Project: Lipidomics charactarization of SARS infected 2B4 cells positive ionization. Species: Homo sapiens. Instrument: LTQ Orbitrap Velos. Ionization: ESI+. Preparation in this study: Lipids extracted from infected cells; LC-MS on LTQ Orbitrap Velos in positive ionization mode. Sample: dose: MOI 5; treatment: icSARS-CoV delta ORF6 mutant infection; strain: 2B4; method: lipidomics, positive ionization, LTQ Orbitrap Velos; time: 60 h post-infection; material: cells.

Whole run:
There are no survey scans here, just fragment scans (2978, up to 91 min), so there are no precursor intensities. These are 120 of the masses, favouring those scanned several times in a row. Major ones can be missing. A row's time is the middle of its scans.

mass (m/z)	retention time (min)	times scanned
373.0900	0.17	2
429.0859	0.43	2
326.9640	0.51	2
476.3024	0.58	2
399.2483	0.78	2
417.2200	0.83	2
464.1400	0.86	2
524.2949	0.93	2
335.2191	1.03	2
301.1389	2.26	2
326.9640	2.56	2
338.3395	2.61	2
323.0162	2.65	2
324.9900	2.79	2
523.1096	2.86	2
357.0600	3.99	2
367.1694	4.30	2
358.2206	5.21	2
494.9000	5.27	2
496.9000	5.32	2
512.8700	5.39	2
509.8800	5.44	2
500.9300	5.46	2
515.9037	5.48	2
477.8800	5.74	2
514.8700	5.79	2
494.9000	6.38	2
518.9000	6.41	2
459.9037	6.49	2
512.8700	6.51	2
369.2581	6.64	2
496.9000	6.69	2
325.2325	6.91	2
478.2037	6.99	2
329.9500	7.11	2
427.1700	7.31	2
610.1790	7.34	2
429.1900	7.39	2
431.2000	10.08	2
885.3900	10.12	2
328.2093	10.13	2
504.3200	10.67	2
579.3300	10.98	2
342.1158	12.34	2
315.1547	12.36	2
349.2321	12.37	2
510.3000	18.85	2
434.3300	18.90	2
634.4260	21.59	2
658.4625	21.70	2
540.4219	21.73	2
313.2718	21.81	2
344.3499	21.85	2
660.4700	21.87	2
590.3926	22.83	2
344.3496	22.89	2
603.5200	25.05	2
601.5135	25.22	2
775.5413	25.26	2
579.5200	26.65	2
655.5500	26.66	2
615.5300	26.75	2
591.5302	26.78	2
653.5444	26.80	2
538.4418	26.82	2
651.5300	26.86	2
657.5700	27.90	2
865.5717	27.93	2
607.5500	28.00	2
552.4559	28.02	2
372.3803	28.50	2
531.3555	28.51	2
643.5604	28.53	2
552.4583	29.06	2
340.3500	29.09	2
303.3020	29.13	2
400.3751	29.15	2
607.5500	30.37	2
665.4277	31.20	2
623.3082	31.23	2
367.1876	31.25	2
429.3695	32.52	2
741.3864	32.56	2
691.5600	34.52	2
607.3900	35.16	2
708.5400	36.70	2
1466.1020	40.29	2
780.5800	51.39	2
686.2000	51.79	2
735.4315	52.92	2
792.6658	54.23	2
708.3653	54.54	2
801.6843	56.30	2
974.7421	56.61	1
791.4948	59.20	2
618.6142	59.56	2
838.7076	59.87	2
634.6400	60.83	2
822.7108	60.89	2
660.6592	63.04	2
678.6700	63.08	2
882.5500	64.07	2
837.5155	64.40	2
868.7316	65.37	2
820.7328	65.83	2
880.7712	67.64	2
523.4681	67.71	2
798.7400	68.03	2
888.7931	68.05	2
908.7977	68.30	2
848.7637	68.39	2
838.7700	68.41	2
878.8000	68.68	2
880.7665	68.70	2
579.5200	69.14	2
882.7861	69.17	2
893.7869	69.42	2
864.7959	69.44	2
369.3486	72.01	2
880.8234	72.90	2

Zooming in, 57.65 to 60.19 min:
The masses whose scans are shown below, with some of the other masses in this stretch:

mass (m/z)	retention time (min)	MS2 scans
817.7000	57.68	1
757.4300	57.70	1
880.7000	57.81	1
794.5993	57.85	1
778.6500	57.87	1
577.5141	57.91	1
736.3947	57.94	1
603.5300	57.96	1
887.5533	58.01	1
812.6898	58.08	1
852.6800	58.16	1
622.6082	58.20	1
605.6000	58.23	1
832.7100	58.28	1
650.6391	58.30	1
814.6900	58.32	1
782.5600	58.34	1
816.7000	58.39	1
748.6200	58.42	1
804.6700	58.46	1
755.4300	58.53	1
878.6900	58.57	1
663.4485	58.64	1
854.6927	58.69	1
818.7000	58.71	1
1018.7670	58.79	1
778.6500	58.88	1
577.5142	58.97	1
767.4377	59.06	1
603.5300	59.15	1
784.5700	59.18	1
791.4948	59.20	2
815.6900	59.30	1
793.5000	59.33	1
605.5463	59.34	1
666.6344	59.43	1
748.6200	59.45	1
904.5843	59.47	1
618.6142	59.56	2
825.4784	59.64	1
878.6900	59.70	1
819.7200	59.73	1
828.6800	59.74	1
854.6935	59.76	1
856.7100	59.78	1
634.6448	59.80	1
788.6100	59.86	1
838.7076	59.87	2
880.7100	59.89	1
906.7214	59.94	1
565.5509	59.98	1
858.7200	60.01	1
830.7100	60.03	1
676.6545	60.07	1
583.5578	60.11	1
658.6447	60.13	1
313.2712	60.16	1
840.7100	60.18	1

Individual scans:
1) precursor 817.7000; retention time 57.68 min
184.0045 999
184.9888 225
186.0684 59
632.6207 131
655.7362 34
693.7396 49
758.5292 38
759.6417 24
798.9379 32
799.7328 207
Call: Best ion formula, uncertain: C47H96N2O6P+. What was isolated is the M+2 isotope of that ion.

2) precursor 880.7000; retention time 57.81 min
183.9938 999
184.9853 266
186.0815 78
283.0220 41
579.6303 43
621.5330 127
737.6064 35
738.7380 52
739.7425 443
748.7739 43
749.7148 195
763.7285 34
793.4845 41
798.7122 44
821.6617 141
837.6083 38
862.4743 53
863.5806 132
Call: Best ion formula, uncertain: C52H97NO7P+. What was isolated is the M+2 isotope of that ion. Confidence 0.52.

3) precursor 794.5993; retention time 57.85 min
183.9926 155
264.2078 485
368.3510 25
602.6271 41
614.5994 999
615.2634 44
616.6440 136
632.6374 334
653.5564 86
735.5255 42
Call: The ion is C46H85NO7P+. A better scan would help confirm this.

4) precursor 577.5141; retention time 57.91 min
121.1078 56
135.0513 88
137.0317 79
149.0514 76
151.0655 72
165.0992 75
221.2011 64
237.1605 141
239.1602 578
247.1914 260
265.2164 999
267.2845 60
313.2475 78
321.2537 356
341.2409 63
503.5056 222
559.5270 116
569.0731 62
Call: Best ion formula, uncertain: C37H69O4+. A better scan would help confirm this.

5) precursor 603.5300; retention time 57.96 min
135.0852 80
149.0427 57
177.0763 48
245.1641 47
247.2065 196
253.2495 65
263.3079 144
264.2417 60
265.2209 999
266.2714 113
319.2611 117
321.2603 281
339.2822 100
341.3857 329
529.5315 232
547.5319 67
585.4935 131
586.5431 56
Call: Best ion formula, uncertain: C39H71O4+.

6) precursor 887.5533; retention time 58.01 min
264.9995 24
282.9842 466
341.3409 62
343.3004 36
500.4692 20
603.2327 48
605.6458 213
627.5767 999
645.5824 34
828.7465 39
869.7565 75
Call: Likely the lipid PI 38:4 (C47H83O13P, [M+H]+). A better scan would help confirm this. Confidence 0.74.
Peak formulas, by exact mass:
627.5767 C39H80O3P+

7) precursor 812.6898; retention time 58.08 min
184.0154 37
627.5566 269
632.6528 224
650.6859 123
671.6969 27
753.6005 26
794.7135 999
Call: The ion is C48H94NO8+. A better scan would help confirm this. Some main peaks are unassigned, so the spectrum may be mixed.

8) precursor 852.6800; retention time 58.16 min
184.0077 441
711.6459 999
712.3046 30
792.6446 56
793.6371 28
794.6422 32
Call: Best ion formula, uncertain: C50H95NO7P+. A better scan would help confirm this.

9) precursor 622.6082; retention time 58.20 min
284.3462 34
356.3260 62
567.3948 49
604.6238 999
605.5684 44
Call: Best ion formula, uncertain: C40H80NO3+. Some main peaks are unassigned, so the spectrum may be mixed.

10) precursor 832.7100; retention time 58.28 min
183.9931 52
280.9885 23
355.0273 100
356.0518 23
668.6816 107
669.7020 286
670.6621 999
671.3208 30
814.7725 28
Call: Best ion formula, uncertain: C48H96NO9+. What was isolated is the M+2 isotope of that ion.

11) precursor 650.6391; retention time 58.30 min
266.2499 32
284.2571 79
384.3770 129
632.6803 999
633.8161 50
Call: Best ion formula, uncertain: C42H84NO3+.

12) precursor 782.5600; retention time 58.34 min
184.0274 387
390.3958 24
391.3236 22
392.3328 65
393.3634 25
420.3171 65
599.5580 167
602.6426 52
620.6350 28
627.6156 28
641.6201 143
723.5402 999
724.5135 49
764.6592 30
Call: Best ion formula, uncertain: C42H82NNaO8P+. A better scan would help confirm this. Some main peaks are unassigned, so the spectrum may be mixed.

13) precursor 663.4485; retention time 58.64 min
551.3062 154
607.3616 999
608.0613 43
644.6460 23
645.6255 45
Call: The ion is C42H64O4P+. A better scan would help confirm this. Some main peaks are unassigned, so the spectrum may be mixed.

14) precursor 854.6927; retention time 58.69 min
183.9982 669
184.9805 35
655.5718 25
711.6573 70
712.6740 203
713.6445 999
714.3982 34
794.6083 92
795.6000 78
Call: Best ion formula, uncertain: C50H97NO7P+. A better scan would help confirm this.

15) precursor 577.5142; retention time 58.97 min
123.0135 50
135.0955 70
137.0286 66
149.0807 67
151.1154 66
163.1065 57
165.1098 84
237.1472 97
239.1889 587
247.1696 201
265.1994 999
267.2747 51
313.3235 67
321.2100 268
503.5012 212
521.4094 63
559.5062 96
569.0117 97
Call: The ion is C37H69O4+. A better scan would help confirm this.

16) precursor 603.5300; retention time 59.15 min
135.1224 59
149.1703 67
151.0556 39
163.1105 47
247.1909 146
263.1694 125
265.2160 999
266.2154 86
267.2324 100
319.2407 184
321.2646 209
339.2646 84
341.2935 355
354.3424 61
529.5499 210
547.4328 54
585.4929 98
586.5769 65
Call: Best ion formula, uncertain: C39H71O4+.

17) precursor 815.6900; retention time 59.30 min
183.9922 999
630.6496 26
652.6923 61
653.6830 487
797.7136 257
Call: Best ion formula, uncertain: C47H96N2O6P+. A better scan would help confirm this.

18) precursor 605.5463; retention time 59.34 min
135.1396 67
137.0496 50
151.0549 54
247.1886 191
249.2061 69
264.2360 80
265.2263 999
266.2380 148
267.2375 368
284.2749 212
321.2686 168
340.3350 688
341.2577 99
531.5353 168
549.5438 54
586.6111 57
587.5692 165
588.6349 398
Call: The ion is C39H73O4+. A better scan would help confirm this.

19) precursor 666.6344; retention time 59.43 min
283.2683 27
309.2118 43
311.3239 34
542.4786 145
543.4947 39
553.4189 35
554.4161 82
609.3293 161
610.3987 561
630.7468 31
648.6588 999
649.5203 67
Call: Best ion formula, uncertain: C42H84NO4+. Some main peaks are unassigned, so the spectrum may be mixed.

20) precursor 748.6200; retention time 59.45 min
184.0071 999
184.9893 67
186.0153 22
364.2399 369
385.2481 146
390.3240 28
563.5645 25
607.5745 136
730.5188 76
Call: Best ion formula, uncertain: C42H87NO7P+. A better scan would help confirm this.

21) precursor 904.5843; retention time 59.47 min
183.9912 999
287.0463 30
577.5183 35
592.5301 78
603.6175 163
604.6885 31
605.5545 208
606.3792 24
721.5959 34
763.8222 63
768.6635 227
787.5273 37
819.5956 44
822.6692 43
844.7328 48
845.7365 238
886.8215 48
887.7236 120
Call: A weak lead: PI 38:4, C47H83O13P, [M+NH4]+. A better scan would help confirm this. Confidence 0.69.
Peak formulas, by exact mass:
183.9912 C7H5O4P+•

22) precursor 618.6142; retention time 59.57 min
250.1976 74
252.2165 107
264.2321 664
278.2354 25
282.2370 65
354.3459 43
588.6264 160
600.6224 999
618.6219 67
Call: The ion is C41H80NO2+. A better scan would help confirm this. Some main peaks are unassigned, so the spectrum may be mixed.

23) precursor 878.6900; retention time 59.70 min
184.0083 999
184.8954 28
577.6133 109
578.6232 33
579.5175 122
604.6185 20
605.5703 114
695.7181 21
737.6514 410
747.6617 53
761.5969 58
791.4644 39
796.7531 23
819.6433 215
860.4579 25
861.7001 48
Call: Best ion formula, uncertain: C52H97NO7P+. A better scan would help confirm this.

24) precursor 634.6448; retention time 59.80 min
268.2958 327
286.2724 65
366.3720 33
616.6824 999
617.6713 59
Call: Best ion formula, uncertain: C42H84NO2+. Some main peaks are unassigned, so the spectrum may be mixed.

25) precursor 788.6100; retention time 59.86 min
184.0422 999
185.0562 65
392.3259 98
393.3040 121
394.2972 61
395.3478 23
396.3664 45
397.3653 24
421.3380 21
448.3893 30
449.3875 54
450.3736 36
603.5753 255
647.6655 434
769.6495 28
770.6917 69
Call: Best ion formula, uncertain: C44H87NO8P+. Confidence 0.71.
Peak formulas, by exact mass:
185.0562 C5H14O5P+
392.3259 C21H47NO3P+

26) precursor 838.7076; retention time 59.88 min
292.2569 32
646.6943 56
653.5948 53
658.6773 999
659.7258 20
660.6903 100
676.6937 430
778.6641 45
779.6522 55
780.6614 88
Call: The ion is C50H96NO8+. A better scan would help confirm this.

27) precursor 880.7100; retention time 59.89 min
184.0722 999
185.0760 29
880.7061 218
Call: Lipid PC O-44:4 (C52H98NO7P, [M+H]+); chains and positions are not fixed. Confidence 1.00.
Peak formulas, by exact mass:
184.0722 C5H15NO4P+
880.7061 C52H99NO7P+ (precursor)

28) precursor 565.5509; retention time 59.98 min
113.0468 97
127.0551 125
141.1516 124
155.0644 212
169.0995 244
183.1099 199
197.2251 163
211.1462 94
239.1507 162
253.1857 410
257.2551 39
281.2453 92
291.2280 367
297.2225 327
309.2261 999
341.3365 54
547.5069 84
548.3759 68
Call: Best ion formula, uncertain: C37H73O3+. Another ion of the same compound would help confirm this. Some main peaks are unassigned, so the spectrum may be mixed.

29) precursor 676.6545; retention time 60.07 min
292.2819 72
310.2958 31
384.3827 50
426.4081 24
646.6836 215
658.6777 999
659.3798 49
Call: Reads as inorganic or metal-containing ion. Confidence 0.80.

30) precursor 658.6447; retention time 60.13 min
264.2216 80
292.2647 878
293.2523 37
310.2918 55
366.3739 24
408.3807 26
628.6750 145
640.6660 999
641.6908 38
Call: Best ion formula, uncertain: C44H84NO2+. A better scan would help confirm this. Some main peaks are unassigned, so the spectrum may be mixed.

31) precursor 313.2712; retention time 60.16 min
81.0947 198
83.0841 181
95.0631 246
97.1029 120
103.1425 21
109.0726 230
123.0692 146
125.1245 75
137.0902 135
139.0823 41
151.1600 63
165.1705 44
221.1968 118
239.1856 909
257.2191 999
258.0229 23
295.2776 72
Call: Best ion formula, uncertain: C19H37O3+. Some main peaks are unassigned, so the spectrum may be mixed.

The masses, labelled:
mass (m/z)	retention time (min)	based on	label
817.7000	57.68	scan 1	perhaps an isotope peak of C47H96N2O6P+
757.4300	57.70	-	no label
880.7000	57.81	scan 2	perhaps an isotope peak of C52H97NO7P+
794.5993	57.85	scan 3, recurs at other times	probably C46H85NO7P+ (perhaps background, or a peak's tail)
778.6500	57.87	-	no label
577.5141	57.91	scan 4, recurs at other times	tentatively C37H69O4+ (perhaps background, or a peak's tail)
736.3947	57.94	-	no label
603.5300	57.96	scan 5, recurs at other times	tentatively C39H71O4+ (perhaps background, or a peak's tail)
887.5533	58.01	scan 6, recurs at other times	likely PI 38:4, C47H83O13P [M+H]+ (perhaps background, or a peak's tail)
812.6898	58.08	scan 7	probably C48H94NO8+ (the spectrum may be mixed)
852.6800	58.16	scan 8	tentatively C50H95NO7P+
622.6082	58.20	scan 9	tentatively C40H80NO3+ (the spectrum may be mixed)
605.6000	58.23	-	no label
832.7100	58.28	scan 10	perhaps an isotope peak of C48H96NO9+
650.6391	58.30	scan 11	tentatively C42H84NO3+
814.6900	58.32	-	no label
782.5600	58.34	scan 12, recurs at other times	tentatively C42H82NNaO8P+ (the spectrum may be mixed) (perhaps background, or a peak's tail)
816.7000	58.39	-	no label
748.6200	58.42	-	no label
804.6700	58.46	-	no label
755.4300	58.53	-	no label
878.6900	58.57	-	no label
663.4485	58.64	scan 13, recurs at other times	probably C42H64O4P+ (the spectrum may be mixed) (perhaps background, or a peak's tail)
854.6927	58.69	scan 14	tentatively C50H97NO7P+
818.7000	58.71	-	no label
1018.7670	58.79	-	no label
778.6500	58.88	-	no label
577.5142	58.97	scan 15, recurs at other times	probably C37H69O4+ (perhaps background, or a peak's tail)
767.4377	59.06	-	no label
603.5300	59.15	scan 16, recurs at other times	tentatively C39H71O4+ (perhaps background, or a peak's tail)
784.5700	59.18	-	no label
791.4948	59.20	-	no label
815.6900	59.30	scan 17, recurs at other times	tentatively C47H96N2O6P+ (perhaps background, or a peak's tail)
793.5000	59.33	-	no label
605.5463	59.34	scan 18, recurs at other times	probably C39H73O4+ (perhaps background, or a peak's tail)
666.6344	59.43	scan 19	tentatively C42H84NO4+ (the spectrum may be mixed)
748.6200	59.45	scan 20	tentatively C42H87NO7P+
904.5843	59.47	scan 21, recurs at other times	tentatively PI 38:4, C47H83O13P [M+NH4]+ (perhaps background, or a peak's tail)
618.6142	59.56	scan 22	probably C41H80NO2+ (the spectrum may be mixed)
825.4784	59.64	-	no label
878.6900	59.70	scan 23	tentatively C52H97NO7P+
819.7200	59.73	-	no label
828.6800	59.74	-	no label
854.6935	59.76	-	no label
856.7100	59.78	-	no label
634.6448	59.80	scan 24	tentatively C42H84NO2+ (the spectrum may be mixed)
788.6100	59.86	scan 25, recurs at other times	tentatively C44H87NO8P+ (perhaps background, or a peak's tail)
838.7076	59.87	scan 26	probably C50H96NO8+
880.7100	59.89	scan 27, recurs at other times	PC O-44:4, C52H98NO7P [M+H]+ (perhaps background, or a peak's tail)
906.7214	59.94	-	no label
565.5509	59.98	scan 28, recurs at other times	tentatively C37H73O3+ (the spectrum may be mixed) (perhaps background, or a peak's tail)
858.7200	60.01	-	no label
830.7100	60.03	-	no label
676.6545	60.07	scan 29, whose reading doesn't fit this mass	no label
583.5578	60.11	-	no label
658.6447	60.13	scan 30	tentatively C44H84NO2+ (the spectrum may be mixed)
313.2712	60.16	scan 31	tentatively C19H37O3+ (the spectrum may be mixed)
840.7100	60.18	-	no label